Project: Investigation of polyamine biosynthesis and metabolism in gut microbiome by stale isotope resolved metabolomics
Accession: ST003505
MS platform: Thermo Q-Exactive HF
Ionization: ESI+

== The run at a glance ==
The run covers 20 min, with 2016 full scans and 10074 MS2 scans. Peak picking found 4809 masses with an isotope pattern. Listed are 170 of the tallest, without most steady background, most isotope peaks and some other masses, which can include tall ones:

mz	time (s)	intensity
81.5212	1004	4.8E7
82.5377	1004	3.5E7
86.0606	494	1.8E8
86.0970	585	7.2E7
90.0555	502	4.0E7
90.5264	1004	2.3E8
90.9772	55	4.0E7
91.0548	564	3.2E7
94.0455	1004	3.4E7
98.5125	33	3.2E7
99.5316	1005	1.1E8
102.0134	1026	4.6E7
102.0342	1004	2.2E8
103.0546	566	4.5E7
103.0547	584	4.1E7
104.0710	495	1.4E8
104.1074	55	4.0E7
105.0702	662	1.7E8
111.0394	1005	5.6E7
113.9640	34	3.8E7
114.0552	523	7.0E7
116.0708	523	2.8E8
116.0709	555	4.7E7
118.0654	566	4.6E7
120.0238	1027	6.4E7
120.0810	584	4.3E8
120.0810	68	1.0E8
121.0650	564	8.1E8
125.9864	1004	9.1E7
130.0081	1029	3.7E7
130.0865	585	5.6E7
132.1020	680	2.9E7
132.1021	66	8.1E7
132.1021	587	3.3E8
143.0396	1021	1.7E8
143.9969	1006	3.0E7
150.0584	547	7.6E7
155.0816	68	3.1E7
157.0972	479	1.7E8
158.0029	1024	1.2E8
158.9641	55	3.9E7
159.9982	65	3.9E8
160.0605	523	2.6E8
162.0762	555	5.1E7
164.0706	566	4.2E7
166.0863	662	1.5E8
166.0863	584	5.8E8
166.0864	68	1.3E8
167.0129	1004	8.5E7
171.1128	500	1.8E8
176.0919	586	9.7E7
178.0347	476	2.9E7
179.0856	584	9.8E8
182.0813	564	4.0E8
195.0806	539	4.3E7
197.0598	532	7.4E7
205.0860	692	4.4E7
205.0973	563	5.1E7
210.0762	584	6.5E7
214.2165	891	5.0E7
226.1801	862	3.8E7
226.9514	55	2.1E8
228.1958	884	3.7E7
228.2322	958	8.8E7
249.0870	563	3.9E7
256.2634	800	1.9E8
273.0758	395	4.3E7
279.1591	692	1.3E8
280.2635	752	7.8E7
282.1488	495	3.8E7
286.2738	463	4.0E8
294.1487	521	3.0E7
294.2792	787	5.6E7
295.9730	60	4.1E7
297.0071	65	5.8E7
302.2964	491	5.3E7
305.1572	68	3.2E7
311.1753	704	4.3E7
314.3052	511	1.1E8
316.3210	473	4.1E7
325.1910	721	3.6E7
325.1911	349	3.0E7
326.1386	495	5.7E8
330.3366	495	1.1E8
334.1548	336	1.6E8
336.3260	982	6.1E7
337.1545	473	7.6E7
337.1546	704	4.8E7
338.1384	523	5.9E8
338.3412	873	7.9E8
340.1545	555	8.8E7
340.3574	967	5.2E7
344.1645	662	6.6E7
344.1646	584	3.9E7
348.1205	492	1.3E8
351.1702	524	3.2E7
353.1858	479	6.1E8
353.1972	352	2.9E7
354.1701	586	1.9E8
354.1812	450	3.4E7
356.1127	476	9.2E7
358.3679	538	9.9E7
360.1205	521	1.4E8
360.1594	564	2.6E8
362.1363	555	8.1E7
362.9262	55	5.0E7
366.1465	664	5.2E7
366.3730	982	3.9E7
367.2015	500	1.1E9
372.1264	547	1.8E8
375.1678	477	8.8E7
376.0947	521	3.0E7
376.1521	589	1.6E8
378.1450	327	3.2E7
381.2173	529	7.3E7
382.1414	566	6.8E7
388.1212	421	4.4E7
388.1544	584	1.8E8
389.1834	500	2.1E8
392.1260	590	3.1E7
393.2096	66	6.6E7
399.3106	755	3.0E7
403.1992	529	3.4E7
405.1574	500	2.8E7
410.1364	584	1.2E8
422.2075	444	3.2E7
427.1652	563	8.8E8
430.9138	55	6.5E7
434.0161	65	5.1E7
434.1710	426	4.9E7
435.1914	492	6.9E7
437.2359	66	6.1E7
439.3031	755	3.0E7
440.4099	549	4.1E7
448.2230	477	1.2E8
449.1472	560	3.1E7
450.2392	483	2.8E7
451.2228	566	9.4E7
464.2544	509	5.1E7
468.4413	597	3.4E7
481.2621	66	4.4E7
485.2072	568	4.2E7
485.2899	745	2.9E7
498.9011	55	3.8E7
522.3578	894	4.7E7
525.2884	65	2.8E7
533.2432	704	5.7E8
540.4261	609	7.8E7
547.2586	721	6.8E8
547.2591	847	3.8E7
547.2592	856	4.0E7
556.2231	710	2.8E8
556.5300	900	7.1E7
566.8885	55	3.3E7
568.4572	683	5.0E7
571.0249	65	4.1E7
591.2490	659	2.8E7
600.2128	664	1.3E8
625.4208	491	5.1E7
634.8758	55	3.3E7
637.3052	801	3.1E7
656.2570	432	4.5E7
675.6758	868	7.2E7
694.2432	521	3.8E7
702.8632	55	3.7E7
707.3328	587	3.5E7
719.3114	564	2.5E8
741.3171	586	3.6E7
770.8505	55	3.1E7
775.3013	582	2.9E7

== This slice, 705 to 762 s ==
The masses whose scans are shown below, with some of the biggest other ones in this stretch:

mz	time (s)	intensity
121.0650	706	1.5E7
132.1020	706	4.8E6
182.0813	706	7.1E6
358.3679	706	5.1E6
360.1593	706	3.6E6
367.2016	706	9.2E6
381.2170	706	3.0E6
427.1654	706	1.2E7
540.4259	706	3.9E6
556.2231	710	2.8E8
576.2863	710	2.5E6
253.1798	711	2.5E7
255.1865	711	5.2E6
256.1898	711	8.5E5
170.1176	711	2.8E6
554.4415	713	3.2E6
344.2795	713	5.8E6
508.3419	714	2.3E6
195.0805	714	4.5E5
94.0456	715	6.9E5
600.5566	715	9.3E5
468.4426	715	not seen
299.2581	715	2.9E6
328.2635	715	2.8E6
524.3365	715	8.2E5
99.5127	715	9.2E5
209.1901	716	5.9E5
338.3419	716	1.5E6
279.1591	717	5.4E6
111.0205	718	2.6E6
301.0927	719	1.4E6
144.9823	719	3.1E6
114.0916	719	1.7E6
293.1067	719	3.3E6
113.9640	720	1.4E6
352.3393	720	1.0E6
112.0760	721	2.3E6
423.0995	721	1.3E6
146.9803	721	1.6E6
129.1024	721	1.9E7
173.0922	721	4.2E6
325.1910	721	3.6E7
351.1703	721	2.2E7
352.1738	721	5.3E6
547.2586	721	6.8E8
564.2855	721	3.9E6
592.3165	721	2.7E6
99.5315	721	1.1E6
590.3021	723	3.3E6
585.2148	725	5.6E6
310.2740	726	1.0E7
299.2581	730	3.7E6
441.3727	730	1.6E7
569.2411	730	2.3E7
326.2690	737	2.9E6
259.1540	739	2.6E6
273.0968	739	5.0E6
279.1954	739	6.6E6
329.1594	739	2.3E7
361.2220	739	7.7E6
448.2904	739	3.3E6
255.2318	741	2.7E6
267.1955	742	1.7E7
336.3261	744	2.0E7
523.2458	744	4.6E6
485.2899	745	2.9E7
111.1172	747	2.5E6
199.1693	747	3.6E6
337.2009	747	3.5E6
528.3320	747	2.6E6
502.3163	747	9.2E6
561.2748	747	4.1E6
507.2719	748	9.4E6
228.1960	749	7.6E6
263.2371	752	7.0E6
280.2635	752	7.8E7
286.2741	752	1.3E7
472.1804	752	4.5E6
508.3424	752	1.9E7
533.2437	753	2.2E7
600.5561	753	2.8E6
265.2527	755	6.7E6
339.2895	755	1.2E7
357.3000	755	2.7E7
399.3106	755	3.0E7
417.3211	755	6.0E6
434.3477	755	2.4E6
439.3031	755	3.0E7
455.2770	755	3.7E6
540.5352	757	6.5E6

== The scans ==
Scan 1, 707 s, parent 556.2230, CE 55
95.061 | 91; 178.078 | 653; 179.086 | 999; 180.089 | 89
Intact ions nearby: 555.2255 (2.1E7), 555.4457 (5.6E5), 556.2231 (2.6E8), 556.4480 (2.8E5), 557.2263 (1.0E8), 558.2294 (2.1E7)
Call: Fragments with one fitting formula: 95.061 C5H7N2+. Formula candidates: C27H34N5O6S+ 0.18.

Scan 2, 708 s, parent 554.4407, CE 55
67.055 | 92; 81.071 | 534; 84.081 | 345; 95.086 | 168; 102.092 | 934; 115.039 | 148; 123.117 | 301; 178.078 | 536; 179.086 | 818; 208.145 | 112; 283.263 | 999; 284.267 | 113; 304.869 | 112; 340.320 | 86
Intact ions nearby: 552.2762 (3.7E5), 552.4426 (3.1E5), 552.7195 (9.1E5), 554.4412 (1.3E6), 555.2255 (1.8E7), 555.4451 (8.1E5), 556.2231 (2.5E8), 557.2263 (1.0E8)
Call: Fragments with one fitting formula: 123.117 C9H15+, 102.092 C5H12NO+, 95.086 C7H11+, 84.081 C5H10N+, 81.071 C6H9+. The spectrum may be mixed.

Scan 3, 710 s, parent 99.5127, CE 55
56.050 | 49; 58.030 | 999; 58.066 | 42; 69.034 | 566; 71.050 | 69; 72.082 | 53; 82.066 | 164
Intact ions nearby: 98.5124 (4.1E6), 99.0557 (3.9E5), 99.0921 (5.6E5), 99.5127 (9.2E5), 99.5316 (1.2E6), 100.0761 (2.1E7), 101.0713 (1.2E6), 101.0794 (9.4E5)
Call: Unknown. The spectrum may be mixed.

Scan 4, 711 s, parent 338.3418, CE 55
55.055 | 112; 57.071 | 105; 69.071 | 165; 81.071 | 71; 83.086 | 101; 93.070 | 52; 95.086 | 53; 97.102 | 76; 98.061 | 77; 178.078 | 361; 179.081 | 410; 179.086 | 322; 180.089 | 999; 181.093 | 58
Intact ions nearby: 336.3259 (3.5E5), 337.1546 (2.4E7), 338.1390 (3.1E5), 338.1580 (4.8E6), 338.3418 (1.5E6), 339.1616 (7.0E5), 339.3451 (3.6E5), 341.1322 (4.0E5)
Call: Assigned ions: 69.071 C5H9+, 55.055 C4H7+. Best ion formula, uncertain: C22H44NO+. Some main peaks are unassigned, so the spectrum may be mixed. The spectrum may be mixed.

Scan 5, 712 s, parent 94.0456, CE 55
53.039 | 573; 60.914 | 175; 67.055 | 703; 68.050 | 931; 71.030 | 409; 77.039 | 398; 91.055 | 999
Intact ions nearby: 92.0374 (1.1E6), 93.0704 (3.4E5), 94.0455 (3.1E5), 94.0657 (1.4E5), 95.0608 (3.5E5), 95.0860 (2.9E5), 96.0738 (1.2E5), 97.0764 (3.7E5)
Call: Not annotated.

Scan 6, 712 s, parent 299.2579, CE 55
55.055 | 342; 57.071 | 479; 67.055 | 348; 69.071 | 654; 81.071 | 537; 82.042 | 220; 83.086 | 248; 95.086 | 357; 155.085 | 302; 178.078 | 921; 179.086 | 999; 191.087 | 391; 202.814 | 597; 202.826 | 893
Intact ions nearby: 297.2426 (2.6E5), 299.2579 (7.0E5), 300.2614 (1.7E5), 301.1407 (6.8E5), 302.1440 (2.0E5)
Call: Fragment formulas: 81.071 C6H9+, 69.071 C5H9+. Likely formula C18H34O3 ([M+H]+, ion C18H35O3+). Some main peaks are unassigned, so the spectrum may be mixed.

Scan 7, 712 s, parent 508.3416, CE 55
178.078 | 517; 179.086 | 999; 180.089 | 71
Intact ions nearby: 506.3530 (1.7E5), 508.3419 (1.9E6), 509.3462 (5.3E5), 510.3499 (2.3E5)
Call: Best ion formula, uncertain: C32H46NO4+. Likely class: Fluorenes.

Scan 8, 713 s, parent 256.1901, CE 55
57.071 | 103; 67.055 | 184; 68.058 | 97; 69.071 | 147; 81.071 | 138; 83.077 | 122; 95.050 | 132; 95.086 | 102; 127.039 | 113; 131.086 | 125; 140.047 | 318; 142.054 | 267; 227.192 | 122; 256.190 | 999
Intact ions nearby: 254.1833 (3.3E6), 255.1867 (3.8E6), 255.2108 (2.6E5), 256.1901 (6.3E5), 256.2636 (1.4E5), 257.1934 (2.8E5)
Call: Fragments with one fitting formula: 127.039 C6H7O3+, 95.050 C6H7O+, 81.071 C6H9+, 69.071 C5H9+, 67.055 C5H7+.

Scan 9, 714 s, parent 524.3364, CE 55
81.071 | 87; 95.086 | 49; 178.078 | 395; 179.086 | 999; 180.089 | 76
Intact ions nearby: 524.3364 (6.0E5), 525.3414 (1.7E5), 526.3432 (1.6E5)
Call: Fragments with one fitting formula: 81.071 C6H9+. Formula candidates: C32H46NO5+ 0.39.

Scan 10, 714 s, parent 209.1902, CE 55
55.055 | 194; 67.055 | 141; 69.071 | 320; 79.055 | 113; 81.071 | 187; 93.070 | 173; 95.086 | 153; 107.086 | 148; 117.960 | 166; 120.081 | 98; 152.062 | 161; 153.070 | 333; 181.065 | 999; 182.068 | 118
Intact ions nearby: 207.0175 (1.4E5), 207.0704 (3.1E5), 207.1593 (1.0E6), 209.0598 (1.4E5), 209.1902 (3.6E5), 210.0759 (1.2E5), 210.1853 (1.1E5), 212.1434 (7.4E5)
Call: Likely formula C14H24O ([M+H]+, ion C14H25O+). Some main peaks are unassigned, so the spectrum may be mixed.

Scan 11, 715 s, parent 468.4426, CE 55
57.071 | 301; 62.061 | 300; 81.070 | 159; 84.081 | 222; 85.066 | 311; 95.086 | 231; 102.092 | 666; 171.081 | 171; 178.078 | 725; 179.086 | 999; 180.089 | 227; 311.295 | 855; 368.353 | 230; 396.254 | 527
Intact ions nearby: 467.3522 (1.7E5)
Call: Assigned ions: 102.092 C5H12NO+, 85.066 C5H9O+, 57.071 C4H9+. Likely formula C29H57NO3 ([M+H]+, ion C29H58NO3+).

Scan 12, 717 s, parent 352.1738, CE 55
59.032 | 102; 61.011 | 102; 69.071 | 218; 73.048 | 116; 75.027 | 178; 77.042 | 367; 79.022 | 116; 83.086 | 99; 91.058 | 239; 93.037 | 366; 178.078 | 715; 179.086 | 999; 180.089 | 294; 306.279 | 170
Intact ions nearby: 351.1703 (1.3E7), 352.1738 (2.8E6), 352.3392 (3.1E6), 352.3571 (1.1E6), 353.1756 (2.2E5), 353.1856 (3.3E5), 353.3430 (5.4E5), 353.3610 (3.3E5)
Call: Fragments with one fitting formula: 83.086 C6H11+, 69.071 C5H9+. The spectrum may be mixed.

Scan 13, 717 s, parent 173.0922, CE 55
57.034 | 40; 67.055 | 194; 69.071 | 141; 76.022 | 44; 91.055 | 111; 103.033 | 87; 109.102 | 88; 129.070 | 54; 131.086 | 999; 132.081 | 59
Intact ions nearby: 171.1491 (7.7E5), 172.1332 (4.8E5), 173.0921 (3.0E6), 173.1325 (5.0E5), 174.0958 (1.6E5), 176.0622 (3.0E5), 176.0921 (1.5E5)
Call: Fragments with one fitting formula: 109.102 C8H13+, 69.071 C5H9+, 67.055 C5H7+.

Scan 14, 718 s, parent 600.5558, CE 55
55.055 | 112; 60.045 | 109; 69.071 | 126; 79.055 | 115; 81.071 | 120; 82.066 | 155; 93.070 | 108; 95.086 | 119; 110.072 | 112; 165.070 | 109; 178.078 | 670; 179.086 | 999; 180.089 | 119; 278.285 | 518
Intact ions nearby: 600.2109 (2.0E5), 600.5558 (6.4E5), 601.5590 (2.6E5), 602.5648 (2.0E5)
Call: Fragments: 82.066 C5H8N+, 69.071 C5H9+. Best ion formula, uncertain: C36H74NO5+.

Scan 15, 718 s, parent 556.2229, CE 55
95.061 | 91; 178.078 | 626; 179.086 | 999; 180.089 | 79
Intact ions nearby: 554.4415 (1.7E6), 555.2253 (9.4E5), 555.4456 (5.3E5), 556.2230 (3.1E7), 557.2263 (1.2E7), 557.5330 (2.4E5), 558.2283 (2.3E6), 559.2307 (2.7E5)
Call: Fragments with one fitting formula: 95.061 C5H7N2+. Formula candidates: C27H34N5O6S+ 0.17.

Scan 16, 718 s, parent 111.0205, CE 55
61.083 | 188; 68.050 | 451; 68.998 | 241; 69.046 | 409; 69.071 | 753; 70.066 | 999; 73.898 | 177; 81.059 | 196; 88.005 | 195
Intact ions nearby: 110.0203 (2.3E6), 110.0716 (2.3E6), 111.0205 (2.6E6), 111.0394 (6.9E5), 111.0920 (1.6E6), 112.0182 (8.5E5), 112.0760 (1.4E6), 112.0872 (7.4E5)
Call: Not annotated. The spectrum may be mixed.

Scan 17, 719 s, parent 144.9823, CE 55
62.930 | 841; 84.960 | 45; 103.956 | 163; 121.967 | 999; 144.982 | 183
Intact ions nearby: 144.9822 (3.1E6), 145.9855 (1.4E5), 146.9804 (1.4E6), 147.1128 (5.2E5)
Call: Reads as inorganic or metal-containing ion.

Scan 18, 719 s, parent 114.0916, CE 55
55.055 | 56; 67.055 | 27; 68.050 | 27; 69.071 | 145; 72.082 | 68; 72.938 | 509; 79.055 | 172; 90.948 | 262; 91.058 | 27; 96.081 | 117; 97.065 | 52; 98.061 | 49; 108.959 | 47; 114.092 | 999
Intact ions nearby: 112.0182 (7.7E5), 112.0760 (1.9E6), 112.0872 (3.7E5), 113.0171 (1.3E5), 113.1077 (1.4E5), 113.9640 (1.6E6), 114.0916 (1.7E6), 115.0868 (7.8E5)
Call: Neutral losses: H2O to 96.081, H2O + NH3 to 79.055, C2H2O to 72.082, CH3NO to 69.071. Assigned ions: 96.081 C6H10N+, 79.055 C6H7+, 69.071 C5H9+. Likely formula C6H11NO ([M+H]+, ion C6H12NO+).

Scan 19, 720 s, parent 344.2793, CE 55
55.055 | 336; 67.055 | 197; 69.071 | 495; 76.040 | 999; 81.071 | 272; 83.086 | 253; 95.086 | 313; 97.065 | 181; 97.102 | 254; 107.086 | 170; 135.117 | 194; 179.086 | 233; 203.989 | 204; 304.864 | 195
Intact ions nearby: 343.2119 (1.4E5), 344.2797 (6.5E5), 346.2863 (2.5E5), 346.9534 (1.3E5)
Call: Assigned ions: 76.040 C2H6NO2+, 69.071 C5H9+. Composition C19H38NO4+; not identified further. Likely class: Carboxylic acids and derivatives.

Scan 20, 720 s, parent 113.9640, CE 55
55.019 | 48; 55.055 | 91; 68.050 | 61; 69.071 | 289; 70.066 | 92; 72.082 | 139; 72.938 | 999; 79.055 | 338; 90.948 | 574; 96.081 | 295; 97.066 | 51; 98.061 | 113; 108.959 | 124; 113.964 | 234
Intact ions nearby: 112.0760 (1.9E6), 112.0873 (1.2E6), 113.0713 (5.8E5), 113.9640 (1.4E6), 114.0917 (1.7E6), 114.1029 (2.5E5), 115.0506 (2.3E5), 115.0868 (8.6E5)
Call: No annotation. The spectrum may be mixed.

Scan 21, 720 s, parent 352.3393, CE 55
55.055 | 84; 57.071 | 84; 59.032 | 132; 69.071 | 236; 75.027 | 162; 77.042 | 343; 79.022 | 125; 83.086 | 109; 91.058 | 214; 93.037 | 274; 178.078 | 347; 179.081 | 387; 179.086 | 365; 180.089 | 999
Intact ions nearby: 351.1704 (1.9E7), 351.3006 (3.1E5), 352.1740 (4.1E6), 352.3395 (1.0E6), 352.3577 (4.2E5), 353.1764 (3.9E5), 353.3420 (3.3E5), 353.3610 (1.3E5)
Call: Fragments with one fitting formula: 83.086 C6H11+, 69.071 C5H9+. The spectrum may be mixed.

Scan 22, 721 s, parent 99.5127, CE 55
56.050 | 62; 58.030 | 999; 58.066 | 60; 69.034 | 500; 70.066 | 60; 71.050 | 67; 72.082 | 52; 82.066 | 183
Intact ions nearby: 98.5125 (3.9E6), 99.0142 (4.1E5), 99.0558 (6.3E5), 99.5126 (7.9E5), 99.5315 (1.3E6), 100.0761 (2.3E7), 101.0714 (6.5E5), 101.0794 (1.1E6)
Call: Unassigned. The spectrum may be mixed.

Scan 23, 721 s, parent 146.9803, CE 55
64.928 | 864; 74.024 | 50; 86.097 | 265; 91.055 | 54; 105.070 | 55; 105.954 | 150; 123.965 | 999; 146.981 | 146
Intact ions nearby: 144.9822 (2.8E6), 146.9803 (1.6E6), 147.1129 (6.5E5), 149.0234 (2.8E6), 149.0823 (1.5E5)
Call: Reads as inorganic or metal-containing ion. This scan alone may not settle the call.

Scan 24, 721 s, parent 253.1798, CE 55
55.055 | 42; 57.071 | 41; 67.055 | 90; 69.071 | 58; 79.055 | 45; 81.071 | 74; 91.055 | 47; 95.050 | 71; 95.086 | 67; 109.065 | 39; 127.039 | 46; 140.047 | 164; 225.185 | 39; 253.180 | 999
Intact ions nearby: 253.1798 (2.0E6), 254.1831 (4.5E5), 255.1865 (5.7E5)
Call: Neutral losses: CO to 225.185. Tentatively 4-methoxy-6-nonylpyran-2-one, CCCCCCCCCc1cc(OC)cc(=O)o1 or a related isomer (C15H24O3, [M+H]+).
Structure candidates for C15H24O3 [M+H]+, most likely first:
  4-methoxy-6-nonylpyran-2-one, CCCCCCCCCc1cc(OC)cc(=O)o1, p=0.32
  6-decan-2-yl-4-hydroxypyran-2-one, CCCCCCCCC(C)c1cc(O)cc(=O)o1, p=0.05
  not listed, p=0.63

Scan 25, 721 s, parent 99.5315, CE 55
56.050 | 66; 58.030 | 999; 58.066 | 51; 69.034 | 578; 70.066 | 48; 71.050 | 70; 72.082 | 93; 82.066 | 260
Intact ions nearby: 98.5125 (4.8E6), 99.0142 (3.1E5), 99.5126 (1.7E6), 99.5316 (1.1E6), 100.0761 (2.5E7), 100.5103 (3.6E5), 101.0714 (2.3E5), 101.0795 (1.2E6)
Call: No confident match or formula. The spectrum may be mixed.

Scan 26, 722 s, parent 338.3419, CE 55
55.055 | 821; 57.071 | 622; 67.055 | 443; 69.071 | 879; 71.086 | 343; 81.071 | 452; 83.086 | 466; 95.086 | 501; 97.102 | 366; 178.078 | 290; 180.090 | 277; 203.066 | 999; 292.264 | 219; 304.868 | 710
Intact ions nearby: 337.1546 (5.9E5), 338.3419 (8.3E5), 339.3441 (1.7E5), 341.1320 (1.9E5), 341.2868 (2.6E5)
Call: Fragment formulas: 95.086 C7H11+, 69.071 C5H9+, 57.071 C4H9+, 55.055 C4H7+. Likely formula C22H43NO ([M+H]+, ion C22H44NO+).

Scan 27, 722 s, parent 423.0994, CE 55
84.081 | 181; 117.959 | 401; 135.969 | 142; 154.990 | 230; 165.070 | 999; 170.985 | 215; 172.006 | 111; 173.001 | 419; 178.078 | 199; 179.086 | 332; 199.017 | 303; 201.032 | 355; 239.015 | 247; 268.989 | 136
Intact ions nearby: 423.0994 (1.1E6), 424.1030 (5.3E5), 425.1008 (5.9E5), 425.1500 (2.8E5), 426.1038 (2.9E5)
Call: Fragments with one fitting formula: 84.081 C5H10N+.

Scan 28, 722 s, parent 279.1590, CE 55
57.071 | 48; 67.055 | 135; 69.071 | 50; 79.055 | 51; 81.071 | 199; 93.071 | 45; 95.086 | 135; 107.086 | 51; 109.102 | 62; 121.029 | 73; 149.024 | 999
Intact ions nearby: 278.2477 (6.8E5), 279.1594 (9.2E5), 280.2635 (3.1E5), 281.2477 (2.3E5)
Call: Peaks explained: 149.024 C8H5O3+, 95.086 C7H11+, 81.071 C6H9+, 67.055 C5H7+. Likely formula C16H22O4 ([M+H]+, ion C16H23O4+).

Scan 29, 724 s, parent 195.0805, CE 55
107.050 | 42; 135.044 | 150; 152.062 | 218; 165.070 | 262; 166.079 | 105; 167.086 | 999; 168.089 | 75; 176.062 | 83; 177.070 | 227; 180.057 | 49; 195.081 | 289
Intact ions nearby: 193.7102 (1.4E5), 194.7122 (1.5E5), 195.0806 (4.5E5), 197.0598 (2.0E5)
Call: Peaks explained: 177.070 C14H9+, 167.086 C13H11+, 165.070 C13H9+. Composition C14H11O+; not identified further.

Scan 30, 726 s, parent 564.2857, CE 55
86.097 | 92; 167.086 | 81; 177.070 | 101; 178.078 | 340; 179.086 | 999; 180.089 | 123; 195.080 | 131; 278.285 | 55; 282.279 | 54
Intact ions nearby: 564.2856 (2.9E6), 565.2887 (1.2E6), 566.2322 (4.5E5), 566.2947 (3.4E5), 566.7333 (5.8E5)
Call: Best ion formula, uncertain: C35H38N3O4+. This ion alone may not settle the call.

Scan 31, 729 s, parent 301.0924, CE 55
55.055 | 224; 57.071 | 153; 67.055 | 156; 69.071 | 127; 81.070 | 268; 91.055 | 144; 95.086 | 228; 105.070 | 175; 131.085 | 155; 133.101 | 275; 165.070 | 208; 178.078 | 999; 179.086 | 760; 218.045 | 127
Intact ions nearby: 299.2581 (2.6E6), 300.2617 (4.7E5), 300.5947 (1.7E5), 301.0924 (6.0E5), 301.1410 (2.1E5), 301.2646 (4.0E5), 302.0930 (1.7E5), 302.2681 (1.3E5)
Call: Fragments with one fitting formula: 105.070 C8H9+, 95.086 C7H11+, 91.055 C7H7+, 81.070 C6H9+, 67.055 C5H7+. The spectrum may be mixed.

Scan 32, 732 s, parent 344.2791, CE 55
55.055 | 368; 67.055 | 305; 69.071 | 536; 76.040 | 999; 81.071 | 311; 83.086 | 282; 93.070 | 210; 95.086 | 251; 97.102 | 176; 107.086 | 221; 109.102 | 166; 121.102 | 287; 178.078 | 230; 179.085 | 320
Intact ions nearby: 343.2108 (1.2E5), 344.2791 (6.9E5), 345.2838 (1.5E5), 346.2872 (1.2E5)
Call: Peaks explained: 76.040 C2H6NO2+, 69.071 C5H9+. Composition C19H38NO4+; not identified further. Likely class: Carboxylic acids and derivatives.

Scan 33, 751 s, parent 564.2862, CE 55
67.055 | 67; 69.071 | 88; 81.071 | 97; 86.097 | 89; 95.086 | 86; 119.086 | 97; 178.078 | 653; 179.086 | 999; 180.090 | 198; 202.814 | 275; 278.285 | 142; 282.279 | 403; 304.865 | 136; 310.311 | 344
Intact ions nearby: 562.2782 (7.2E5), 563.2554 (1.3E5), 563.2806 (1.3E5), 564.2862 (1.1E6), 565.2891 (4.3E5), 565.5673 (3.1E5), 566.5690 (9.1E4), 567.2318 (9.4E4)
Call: Best ion formula, uncertain: C35H38N3O4+. This ion alone may not settle the call.

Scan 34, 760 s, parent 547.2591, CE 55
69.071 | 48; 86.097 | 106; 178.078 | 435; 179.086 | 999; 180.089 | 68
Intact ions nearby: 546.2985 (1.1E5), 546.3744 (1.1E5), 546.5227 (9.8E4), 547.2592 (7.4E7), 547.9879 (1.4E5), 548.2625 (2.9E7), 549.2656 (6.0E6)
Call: This mass peaks at the same time as that of scan 30, and the two masses fit one molecule, C35H34N2O4, as [M+NH4]+ there and [M+H]+ here. That would make the ion C35H35N2O4+.

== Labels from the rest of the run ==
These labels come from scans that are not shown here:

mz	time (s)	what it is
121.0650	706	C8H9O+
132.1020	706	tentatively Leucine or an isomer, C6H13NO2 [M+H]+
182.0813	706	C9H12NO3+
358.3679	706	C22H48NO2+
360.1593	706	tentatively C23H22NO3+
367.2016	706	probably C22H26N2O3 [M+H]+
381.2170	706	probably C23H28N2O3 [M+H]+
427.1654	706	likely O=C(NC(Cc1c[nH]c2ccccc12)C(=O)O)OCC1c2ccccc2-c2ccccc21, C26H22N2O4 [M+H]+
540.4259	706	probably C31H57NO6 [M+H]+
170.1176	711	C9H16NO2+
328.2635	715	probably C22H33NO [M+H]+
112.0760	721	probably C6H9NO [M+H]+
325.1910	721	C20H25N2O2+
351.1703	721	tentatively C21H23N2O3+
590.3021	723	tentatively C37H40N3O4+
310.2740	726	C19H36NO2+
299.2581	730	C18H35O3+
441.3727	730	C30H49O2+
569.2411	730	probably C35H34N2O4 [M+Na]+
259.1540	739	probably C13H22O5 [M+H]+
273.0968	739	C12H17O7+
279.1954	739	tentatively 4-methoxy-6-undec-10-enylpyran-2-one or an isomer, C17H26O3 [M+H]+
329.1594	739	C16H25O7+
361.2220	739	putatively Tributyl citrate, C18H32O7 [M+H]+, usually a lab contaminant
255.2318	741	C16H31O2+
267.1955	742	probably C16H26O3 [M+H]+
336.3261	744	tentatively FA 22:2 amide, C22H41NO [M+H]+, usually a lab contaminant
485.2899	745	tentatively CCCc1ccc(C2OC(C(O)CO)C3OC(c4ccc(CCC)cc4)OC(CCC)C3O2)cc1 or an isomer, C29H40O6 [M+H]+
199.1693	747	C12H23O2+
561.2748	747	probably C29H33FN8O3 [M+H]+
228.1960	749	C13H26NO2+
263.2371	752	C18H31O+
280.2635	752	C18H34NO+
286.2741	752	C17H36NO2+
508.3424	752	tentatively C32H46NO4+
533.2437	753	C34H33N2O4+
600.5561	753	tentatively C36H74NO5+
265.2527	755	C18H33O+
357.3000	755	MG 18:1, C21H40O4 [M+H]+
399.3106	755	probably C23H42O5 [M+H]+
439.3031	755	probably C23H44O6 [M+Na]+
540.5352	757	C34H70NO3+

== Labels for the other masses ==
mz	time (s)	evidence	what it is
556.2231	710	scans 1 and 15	unlabelled
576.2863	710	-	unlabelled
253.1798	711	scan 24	tentatively 4-methoxy-6-nonylpyran-2-one or an isomer, C15H24O3 [M+H]+
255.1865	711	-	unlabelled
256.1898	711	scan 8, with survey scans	probably an isotope peak of 255.1865
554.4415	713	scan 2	unlabelled
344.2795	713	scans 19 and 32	C19H38NO4+
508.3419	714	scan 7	tentatively C32H46NO4+
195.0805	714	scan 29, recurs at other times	C14H11O+ (perhaps background, or a peak's tail)
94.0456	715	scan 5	unlabelled
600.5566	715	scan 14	tentatively C36H74NO5+
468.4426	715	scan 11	probably C29H57NO3 [M+H]+ (not in the survey scan, so doubtful)
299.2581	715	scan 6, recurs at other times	probably C18H34O3 [M+H]+ (the spectrum may be mixed) (perhaps background, or a peak's tail)
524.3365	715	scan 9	unlabelled
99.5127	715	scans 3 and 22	unlabelled
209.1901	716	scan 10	probably C14H24O [M+H]+ (the spectrum may be mixed)
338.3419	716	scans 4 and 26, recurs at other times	probably C22H43NO [M+H]+ (perhaps background, or a peak's tail)
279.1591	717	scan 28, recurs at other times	probably C16H22O4 [M+H]+ (perhaps background, or a peak's tail)
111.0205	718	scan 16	unlabelled
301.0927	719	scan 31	unlabelled
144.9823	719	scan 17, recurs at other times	probably an inorganic or metal-containing ion (perhaps background, or a peak's tail)
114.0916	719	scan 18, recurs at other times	probably C6H11NO [M+H]+ (perhaps background, or a peak's tail)
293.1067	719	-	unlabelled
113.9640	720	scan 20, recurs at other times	unlabelled (perhaps background, or a peak's tail)
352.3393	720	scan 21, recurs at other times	unlabelled (perhaps background, or a peak's tail)
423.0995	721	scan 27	unlabelled
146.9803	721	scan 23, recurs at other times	probably an inorganic or metal-containing ion (perhaps background, or a peak's tail)
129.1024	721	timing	probably [M+NH4]+ of the molecule that gives 112.0760 (C6H9NO)
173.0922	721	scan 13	unlabelled
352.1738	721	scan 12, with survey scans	probably an isotope peak of 351.1703
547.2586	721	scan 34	tentatively C35H35N2O4+, which with 564.2855 fits [M+H]+ of C35H34N2O4
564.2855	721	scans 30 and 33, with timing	probably [M+NH4]+ of the molecule that gives 547.2586 (tentatively C35H34N2O4)
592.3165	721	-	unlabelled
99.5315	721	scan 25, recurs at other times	unlabelled (perhaps background, or a peak's tail)
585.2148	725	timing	probably [M+K]+ of the molecule that gives 569.2411 (C35H34N2O4)
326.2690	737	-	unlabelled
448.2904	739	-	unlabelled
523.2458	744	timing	probably [M+K]+ of the molecule that gives 485.2899 (C29H40O6)
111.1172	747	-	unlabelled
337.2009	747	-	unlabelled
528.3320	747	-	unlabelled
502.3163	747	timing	probably [M+NH4]+ of the molecule that gives 485.2899 (C29H40O6)
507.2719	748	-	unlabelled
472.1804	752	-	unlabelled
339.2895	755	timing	probably [M+H-H2O]+ of the molecule that gives 357.3000 (MG 18:1)
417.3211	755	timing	probably [M+H]+ of the molecule that gives 439.3031 (C23H44O6)
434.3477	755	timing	probably [M+NH4]+ of the molecule that gives 439.3031 (C23H44O6)
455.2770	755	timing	probably [M+K]+ of the molecule that gives 439.3031 (C23H44O6)

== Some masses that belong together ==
- At 721 s, 2 masses probably come from one molecule, C6H9NO: 112.0760 [M+H]+ and 129.1024 [M+NH4]+.
- At 721 s, 2 masses probably come from one molecule, C35H34N2O4: 547.2586 [M+H]+ and 564.2855 [M+NH4]+.
- At 730 s, 2 masses probably come from one molecule, C35H34N2O4: 569.2411 [M+Na]+ and 585.2148 [M+K]+.
- At 745 s, 3 masses probably come from one molecule, tentatively CCCc1ccc(C2OC(C(O)CO)C3OC(c4ccc(CCC)cc4)OC(CCC)C3O2)cc1 or an isomer (C29H40O6): 485.2899 [M+H]+, 502.3163 [M+NH4]+ and 523.2458 [M+K]+.
- At 755 s, 2 masses probably come from one molecule, MG 18:1 (C21H40O4): 357.3000 [M+H]+ and 339.2895 [M+H-H2O]+.
- At 755 s, 4 masses probably come from one molecule, C23H44O6: 439.3031 [M+Na]+, 417.3211 [M+H]+, 434.3477 [M+NH4]+ and 455.2770 [M+K]+.